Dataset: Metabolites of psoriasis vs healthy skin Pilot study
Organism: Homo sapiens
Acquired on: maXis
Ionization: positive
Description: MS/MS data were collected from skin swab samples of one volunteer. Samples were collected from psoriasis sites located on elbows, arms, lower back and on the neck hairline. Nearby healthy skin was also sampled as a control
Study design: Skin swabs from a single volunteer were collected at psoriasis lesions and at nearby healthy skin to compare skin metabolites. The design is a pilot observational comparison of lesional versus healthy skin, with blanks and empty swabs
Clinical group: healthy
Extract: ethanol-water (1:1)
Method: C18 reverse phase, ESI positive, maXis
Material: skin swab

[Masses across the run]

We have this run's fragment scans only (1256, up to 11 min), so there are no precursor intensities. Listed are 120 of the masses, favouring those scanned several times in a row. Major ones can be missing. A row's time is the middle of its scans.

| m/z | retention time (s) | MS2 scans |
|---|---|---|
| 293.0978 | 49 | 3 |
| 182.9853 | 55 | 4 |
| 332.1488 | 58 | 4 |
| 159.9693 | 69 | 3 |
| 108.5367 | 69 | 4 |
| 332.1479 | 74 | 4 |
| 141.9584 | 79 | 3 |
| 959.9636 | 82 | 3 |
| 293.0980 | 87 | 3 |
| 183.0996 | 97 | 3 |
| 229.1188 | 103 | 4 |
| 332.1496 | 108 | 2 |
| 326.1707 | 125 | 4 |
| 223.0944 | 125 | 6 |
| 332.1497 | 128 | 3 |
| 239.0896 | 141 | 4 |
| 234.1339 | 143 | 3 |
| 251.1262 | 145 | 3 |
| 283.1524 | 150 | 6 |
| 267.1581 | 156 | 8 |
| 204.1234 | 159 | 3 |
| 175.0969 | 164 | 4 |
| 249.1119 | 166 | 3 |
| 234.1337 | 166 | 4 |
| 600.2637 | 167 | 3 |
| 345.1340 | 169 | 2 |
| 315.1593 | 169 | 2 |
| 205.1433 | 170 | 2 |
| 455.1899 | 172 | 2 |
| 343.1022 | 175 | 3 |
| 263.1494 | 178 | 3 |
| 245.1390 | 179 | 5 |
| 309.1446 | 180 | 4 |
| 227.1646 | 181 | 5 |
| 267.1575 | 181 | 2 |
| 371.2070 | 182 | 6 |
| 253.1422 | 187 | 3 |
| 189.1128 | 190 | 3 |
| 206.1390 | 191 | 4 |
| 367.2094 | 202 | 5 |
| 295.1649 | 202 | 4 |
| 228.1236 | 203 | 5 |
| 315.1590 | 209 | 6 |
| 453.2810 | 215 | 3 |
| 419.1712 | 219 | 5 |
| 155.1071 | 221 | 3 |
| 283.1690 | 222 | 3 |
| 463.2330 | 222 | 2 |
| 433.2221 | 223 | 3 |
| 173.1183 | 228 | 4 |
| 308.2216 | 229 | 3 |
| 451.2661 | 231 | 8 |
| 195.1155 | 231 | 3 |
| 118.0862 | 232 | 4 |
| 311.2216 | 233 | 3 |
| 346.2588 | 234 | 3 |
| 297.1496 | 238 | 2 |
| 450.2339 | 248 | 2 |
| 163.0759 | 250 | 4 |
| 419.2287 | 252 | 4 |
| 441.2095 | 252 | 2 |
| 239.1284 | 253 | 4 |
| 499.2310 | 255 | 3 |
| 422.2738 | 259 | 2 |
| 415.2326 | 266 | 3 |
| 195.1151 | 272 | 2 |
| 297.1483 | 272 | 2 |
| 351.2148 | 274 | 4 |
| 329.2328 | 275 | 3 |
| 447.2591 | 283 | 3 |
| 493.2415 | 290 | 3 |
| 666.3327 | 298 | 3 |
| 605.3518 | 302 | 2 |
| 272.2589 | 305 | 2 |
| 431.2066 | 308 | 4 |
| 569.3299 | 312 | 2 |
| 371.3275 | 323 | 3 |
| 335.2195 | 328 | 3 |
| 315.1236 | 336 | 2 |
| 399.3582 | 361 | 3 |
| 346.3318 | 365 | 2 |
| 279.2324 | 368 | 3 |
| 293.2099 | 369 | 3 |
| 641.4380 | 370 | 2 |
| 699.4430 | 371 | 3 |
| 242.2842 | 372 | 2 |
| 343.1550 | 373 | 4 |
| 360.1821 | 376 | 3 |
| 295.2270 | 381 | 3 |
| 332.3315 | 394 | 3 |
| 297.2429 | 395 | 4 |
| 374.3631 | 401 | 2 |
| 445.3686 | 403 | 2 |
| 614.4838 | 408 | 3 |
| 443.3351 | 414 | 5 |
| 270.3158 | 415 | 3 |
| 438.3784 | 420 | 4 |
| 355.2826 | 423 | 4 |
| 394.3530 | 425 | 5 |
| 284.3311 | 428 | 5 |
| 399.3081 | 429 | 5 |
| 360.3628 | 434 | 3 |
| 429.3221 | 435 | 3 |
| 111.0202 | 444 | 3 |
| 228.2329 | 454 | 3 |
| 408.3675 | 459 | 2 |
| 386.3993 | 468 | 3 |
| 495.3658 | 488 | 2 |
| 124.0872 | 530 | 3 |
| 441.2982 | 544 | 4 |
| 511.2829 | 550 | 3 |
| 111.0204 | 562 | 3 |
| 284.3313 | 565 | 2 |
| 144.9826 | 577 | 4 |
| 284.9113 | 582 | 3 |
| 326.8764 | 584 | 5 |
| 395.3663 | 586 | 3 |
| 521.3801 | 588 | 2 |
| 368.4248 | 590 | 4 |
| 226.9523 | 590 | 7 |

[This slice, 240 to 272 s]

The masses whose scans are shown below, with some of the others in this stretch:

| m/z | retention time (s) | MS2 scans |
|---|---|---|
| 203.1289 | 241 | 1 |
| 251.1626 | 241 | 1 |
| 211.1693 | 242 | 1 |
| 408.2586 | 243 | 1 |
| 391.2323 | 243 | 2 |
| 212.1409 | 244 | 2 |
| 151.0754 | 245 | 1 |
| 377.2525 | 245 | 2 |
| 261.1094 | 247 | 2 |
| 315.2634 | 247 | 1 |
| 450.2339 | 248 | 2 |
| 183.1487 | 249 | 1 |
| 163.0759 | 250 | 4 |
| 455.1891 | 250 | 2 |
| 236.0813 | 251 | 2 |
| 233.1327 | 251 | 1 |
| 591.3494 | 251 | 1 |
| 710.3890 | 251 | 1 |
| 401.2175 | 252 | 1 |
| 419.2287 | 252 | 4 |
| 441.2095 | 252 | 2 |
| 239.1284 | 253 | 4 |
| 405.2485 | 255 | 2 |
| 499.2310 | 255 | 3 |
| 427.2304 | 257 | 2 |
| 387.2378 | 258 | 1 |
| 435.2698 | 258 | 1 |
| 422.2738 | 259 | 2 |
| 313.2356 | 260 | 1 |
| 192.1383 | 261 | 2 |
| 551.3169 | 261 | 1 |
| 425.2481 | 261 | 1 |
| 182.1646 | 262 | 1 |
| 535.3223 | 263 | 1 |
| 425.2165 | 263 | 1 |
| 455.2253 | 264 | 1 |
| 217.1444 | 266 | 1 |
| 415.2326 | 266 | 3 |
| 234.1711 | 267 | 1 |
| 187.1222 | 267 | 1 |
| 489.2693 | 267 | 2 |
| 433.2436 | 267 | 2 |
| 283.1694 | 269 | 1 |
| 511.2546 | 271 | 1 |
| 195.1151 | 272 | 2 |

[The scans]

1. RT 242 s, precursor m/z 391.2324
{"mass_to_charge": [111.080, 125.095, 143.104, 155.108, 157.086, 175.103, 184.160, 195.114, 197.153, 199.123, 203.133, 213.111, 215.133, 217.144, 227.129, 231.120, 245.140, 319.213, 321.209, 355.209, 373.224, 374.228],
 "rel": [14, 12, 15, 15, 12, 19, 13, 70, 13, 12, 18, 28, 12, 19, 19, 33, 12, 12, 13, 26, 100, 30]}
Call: The ion is C19H35O8+. A better scan would help confirm this.

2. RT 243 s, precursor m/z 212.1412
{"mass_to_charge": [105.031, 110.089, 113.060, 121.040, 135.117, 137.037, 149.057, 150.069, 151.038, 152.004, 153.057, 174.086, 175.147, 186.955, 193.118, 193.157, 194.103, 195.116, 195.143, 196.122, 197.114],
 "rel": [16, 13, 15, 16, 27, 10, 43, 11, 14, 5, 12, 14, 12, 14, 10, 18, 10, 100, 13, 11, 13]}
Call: By mass alone: 135.117 C10H15+, 113.060 C6H9O2+.

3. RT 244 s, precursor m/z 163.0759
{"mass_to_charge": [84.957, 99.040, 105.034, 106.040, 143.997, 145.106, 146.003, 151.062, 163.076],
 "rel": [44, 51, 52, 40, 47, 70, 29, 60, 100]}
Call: The ion is C10H11O2+. A better scan would help confirm this.

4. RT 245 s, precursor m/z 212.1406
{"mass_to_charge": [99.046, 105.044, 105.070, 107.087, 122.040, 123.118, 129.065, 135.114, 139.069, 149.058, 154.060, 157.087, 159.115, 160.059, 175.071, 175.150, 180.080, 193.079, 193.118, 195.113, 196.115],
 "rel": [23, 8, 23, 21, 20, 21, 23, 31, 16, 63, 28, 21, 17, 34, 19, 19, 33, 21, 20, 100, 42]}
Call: Mass differences fit NH3 to 195.113. By mass alone: 105.070 C8H9+.

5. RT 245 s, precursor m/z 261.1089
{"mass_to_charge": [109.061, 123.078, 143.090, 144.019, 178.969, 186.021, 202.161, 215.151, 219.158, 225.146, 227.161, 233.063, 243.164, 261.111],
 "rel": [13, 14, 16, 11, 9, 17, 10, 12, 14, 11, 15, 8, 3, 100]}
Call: Best ion formula, uncertain: C13H18NaO4+. A better scan would help confirm this.

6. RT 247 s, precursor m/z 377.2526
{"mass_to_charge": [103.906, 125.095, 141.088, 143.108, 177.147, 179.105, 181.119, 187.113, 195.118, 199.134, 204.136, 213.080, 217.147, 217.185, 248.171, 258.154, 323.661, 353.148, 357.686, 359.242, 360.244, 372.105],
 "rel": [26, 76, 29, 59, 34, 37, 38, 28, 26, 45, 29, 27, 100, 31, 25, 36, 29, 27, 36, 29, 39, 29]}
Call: Mass differences fit H2O to 359.242.

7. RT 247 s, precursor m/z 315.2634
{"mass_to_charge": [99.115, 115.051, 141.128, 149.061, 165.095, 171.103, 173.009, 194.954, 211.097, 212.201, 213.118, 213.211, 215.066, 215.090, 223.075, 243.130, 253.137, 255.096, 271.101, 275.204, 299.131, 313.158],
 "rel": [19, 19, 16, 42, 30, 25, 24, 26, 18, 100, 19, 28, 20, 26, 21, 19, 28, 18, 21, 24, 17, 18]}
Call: Best ion formula, uncertain: C17H35N2O3+. A better scan would help confirm this. Some main peaks are unassigned, so the spectrum may be mixed.

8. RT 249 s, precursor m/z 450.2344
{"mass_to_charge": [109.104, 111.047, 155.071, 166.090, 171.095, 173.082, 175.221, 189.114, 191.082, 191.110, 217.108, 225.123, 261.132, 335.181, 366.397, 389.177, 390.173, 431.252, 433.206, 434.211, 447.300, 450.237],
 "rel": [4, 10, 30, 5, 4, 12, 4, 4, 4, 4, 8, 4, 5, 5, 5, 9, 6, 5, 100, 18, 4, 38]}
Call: Tentatively 1,4,7,14,17,20-hexaoxacyclohexacosane-8,13,21,26-tetrone, O=C1CCCCC(=O)OCCOCCOC(=O)CCCCC(=O)OCCOCCO1 (C20H32O10, [M+NH4]+). Confidence 0.68. Class: Carboxylic acids and derivatives. A better scan would help confirm this.
Candidates for C20H32O10 [M+NH4]+, with the chance of each: 68% 1,4,7,14,17,20-hexaoxacyclohexacosane-8,13,21,26-tetrone, O=C1CCCCC(=O)OCCOCCOC(=O)CCCCC(=O)OCCOCCO1; 32% not listed

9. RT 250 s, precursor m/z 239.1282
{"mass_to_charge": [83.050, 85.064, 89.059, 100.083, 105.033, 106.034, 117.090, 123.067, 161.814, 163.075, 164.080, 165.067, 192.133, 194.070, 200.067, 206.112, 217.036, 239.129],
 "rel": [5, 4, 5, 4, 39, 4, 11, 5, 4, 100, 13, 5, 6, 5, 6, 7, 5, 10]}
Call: Likely formula C13H18O4 ([M+H]+, ion C13H19O4+). Confidence 0.93. Class: Benzene and substituted derivatives. A better scan would help confirm this.
Candidates for C13H18O4 [M+H]+, with the chance of each: 17% 1-(2-hydroxypropoxy)propan-2-yl benzoate, CC(O)COCC(C)OC(=O)c1ccccc1; 8% 1-(1-hydroxypropan-2-yloxy)propan-2-yl benzoate, CC(CO)OCC(C)OC(=O)c1ccccc1; 8% 2-(2-hydroxypropoxy)propyl benzoate, CC(O)COC(C)COC(=O)c1ccccc1; 5% 3-(3-hydroxypropoxy)propyl benzoate, O=C(OCCCOCCCO)c1ccccc1; 4% 2-(1-hydroxypropan-2-yloxy)propyl benzoate, CC(CO)OC(C)COC(=O)c1ccccc1; 58% not listed

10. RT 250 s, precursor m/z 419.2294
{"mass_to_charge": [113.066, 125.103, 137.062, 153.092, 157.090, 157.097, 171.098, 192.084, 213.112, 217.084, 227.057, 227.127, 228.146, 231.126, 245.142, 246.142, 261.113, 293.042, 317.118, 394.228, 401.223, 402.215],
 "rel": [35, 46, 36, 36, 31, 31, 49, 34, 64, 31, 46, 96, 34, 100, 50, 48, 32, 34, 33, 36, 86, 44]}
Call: Best ion formula, uncertain: C20H35O9+. A better scan would help confirm this. Some main peaks are unassigned, so the spectrum may be mixed.

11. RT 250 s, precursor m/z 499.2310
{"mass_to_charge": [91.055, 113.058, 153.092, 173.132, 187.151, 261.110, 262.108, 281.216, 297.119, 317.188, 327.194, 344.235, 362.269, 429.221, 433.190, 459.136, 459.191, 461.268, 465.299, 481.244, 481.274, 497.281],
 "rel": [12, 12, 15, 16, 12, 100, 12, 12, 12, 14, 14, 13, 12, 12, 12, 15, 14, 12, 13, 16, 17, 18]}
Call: Elutes with scan 9, and the two masses fit one molecule, C13H18O4, as [M+H]+ there and [2M+Na]+ here. The ion is then C26H36NaO8+.

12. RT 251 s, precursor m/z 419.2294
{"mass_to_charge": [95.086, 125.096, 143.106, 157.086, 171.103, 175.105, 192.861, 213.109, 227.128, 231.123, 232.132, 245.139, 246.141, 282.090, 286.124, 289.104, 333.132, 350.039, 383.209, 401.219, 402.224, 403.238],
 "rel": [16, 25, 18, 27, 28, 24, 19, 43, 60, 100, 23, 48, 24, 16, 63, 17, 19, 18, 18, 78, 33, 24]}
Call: Best ion formula, uncertain: C20H35O9+. A better scan would help confirm this.

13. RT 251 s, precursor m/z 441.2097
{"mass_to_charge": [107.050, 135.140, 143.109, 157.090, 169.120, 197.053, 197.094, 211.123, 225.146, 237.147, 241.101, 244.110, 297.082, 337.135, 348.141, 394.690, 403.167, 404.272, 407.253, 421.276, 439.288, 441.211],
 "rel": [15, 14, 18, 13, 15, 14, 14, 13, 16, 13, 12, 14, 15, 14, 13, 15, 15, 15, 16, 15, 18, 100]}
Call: The ion is C20H34NaO9+. This ion alone may not settle the call. Some main peaks are unassigned, so the spectrum may be mixed.

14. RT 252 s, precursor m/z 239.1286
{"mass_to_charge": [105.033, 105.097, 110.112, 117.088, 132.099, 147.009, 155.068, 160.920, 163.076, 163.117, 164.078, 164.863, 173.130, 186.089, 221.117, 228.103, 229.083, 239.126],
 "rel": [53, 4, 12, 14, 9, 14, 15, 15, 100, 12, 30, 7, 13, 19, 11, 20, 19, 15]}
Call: Assigned ions: 163.076 C10H11O2+, 105.033 C7H5O+. Likely formula C13H18O4 ([M+H]+, ion C13H19O4+). Confidence 0.76.
Candidates for C13H18O4 [M+H]+, with the chance of each: 38% 1-(2-hydroxypropoxy)propan-2-yl benzoate, CC(O)COCC(C)OC(=O)c1ccccc1; 5% 1-(1-hydroxypropan-2-yloxy)propan-2-yl benzoate, CC(CO)OCC(C)OC(=O)c1ccccc1; 57% not listed

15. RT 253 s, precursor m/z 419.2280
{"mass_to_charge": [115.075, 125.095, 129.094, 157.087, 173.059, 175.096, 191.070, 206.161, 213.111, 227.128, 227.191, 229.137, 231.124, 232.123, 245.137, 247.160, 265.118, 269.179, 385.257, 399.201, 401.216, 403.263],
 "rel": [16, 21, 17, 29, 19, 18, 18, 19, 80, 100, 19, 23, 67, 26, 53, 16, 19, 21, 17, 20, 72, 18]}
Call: Fragments: 401.216 C20H33O8+, 227.128 C12H19O4+. Best ion formula, uncertain: C20H35O9+.

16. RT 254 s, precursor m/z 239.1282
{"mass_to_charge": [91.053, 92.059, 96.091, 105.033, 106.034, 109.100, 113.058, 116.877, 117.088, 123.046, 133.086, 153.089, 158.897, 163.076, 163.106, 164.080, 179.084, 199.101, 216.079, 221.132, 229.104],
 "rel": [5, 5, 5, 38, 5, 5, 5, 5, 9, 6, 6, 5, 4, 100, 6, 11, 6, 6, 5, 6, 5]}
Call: Likely formula C13H18O4 ([M+H]+, ion C13H19O4+). Confidence 0.93. Class: Benzene and substituted derivatives. A better scan would help confirm this.
Candidates for C13H18O4 [M+H]+, with the chance of each: 17% 1-(2-hydroxypropoxy)propan-2-yl benzoate, CC(O)COCC(C)OC(=O)c1ccccc1; 8% 1-(1-hydroxypropan-2-yloxy)propan-2-yl benzoate, CC(CO)OCC(C)OC(=O)c1ccccc1; 8% 2-(2-hydroxypropoxy)propyl benzoate, CC(O)COC(C)COC(=O)c1ccccc1; 5% 3-(3-hydroxypropoxy)propyl benzoate, O=C(OCCCOCCCO)c1ccccc1; 4% 2-(1-hydroxypropan-2-yloxy)propyl benzoate, CC(CO)OC(C)COC(=O)c1ccccc1; 58% not listed

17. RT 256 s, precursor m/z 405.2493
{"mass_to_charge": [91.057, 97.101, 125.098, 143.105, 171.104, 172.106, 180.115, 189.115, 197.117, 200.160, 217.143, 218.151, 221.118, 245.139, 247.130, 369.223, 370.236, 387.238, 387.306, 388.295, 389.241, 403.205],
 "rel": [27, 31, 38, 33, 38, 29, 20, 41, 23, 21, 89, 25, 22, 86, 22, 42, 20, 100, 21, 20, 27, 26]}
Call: The ion is C20H37O8+. A better scan would help confirm this. Some main peaks are unassigned, so the spectrum may be mixed.

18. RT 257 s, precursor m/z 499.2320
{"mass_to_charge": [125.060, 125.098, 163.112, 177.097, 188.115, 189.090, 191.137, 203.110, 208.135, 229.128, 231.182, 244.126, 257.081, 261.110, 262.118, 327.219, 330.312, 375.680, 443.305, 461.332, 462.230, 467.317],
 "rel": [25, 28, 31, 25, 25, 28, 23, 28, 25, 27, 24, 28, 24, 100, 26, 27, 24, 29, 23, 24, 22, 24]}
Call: Elutes with scan 9, and together they fit one molecule, C13H18O4, as [M+H]+ there and [2M+Na]+ here. The ion is then C26H36NaO8+.

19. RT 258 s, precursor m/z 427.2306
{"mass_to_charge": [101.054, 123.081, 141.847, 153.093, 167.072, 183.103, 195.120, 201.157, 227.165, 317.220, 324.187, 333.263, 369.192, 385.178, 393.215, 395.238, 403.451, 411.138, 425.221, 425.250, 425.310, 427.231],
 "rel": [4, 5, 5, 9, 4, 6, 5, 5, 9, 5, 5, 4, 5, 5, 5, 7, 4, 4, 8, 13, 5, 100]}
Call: The ion is C20H36NaO8+. This ion alone may not settle the call.

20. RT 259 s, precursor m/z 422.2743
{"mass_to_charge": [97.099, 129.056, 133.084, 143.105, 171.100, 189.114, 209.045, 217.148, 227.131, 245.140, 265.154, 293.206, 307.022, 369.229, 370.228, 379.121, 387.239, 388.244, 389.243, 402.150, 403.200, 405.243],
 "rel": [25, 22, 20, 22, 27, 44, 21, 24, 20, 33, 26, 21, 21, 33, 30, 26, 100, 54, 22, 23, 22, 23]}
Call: Best ion formula, uncertain: C20H40NO8+. A better scan would help confirm this.

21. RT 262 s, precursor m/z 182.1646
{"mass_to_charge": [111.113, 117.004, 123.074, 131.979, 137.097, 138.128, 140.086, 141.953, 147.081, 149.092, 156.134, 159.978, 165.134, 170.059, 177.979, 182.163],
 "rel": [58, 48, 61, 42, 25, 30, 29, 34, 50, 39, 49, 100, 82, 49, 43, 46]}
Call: By mass alone: 138.128 C9H16N+.

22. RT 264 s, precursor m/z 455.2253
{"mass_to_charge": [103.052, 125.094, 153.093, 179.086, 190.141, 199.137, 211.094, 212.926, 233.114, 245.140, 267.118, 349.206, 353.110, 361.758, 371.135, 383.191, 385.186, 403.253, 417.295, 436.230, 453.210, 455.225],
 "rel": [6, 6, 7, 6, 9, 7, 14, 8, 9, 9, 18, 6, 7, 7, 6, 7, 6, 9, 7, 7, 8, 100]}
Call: The ion is C21H36NaO9+. This ion alone may not settle the call.

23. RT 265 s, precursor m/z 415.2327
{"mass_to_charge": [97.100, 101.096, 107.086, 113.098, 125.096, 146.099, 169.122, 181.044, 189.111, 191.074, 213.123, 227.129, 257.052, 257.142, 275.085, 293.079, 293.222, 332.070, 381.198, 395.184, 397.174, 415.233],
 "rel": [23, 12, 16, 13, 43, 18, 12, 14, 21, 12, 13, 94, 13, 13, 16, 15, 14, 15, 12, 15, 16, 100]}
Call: Best ion formula, uncertain: C21H35O8+. This ion alone may not settle the call. Some main peaks are unassigned, so the spectrum may be mixed.

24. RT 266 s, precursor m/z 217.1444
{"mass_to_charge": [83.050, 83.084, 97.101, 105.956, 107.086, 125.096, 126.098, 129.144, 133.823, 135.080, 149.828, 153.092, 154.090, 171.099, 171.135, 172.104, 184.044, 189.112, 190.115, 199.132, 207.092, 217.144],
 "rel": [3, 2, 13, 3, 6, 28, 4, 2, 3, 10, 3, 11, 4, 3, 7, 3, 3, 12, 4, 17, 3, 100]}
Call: Tentatively azelaic acid monoethyl ester, CCOC(=O)CCCCCCCC(=O)O (C11H20O4, [M+H]+). A better scan would help confirm this. Confidence 0.65.
Candidates for C11H20O4 [M+H]+, with the chance of each: 65% azelaic acid monoethyl ester, CCOC(=O)CCCCCCCC(=O)O; 35% not listed

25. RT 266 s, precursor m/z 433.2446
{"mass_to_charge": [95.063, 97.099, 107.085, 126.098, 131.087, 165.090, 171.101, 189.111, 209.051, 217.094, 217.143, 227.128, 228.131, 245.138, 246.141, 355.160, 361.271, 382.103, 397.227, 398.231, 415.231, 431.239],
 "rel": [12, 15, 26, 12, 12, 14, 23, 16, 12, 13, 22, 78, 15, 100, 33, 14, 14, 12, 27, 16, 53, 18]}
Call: Assigned product ions: 415.231 C21H35O8+, 245.138 C12H21O5+, 227.128 C12H19O4+. Best ion formula, uncertain: C21H37O9+.

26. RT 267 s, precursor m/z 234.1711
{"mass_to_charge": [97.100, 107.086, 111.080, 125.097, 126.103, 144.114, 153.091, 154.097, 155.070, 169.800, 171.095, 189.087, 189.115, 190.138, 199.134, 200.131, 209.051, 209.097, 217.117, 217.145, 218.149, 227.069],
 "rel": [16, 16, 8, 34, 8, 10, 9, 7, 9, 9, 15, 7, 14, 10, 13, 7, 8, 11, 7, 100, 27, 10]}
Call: Elutes with scan 24, and together they fit one molecule, C11H20O4, as [M+H]+ there and [M+NH4]+ here. The ion is then C11H24NO4+.

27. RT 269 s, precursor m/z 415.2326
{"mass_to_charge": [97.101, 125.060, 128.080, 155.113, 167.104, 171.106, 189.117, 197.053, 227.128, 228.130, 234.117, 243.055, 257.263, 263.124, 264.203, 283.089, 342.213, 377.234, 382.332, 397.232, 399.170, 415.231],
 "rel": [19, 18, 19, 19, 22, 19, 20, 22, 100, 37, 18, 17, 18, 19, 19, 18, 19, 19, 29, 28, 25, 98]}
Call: Best ion formula, uncertain: C21H35O8+. A better scan would help confirm this. Some main peaks are unassigned, so the spectrum may be mixed.

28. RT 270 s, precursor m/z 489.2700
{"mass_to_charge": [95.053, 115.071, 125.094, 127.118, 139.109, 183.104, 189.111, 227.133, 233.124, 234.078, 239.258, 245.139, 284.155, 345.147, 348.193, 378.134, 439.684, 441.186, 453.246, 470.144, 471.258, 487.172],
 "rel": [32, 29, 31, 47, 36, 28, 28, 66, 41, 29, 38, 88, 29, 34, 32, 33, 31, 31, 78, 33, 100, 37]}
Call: Fragment formulas: 471.258 C24H39O9+, 245.139 C12H21O5+. Best ion formula, uncertain: C24H41O10+. Some main peaks are unassigned, so the spectrum may be mixed.

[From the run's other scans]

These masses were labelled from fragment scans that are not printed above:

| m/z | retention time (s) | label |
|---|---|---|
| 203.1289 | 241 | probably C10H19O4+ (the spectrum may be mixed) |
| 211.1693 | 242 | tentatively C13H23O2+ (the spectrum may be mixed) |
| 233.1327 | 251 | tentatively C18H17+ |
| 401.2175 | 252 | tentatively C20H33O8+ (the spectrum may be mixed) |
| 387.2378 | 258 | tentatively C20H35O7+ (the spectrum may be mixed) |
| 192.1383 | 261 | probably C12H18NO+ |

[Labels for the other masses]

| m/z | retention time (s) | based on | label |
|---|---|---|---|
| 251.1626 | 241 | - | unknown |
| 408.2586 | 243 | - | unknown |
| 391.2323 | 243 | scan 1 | probably C19H35O8+ |
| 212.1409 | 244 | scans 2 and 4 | unknown |
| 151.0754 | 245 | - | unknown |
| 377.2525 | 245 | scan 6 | unknown |
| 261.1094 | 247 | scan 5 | tentatively C13H18NaO4+ |
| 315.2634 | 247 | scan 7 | tentatively C17H35N2O3+ (the spectrum may be mixed) |
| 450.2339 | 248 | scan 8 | tentatively 1,4,7,14,17,20-hexaoxacyclohexacosane-8,13,21,26-tetrone, C20H32O10 [M+NH4]+, usually a lab contaminant |
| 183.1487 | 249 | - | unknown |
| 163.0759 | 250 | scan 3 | probably C10H11O2+ |
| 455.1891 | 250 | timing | probably [M+Na]+ of the molecule that gives 450.2339 (C20H32O10), usually a lab contaminant |
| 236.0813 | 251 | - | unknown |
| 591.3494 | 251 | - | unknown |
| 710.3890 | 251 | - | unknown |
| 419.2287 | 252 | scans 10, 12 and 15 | tentatively C20H35O9+ (the spectrum may be mixed) |
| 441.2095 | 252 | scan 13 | probably C20H34NaO9+ (the spectrum may be mixed) |
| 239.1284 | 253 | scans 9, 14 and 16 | probably C13H18O4 [M+H]+ |
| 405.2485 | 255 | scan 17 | probably C20H37O8+ (the spectrum may be mixed) |
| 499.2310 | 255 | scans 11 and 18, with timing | probably [2M+Na]+ of the molecule that gives 239.1284 (C13H18O4) |
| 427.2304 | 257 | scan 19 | probably C20H36NaO8+ |
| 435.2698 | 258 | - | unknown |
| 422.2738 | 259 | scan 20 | tentatively C20H40NO8+ |
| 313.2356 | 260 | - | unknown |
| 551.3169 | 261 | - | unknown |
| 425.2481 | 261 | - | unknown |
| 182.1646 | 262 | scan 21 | unknown |
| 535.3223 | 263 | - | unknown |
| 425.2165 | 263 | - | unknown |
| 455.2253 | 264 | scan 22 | probably C21H36NaO9+ |
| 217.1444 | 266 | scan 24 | tentatively azelaic acid monoethyl ester, C11H20O4 [M+H]+ |
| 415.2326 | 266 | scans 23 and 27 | tentatively C21H35O8+ (the spectrum may be mixed) |
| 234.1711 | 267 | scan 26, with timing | probably [M+NH4]+ of the molecule that gives 217.1444 (tentatively azelaic acid monoethyl ester) |
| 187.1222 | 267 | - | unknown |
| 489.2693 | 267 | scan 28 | tentatively C24H41O10+ (the spectrum may be mixed) |
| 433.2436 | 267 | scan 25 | tentatively C21H37O9+ |
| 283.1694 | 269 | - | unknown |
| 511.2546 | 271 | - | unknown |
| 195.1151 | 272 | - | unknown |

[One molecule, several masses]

- At 248 s, 2 masses probably come from one molecule, tentatively 1,4,7,14,17,20-hexaoxacyclohexacosane-8,13,21,26-tetrone (C20H32O10), usually a lab contaminant: 450.2339 [M+NH4]+ and 455.1891 [M+Na]+.
- At 253 s, 2 masses probably come from one molecule, C13H18O4: 239.1284 [M+H]+ and 499.2310 [2M+Na]+.
- At 266 s, 2 masses probably come from one molecule, tentatively azelaic acid monoethyl ester (C11H20O4): 217.1444 [M+H]+ and 234.1711 [M+NH4]+.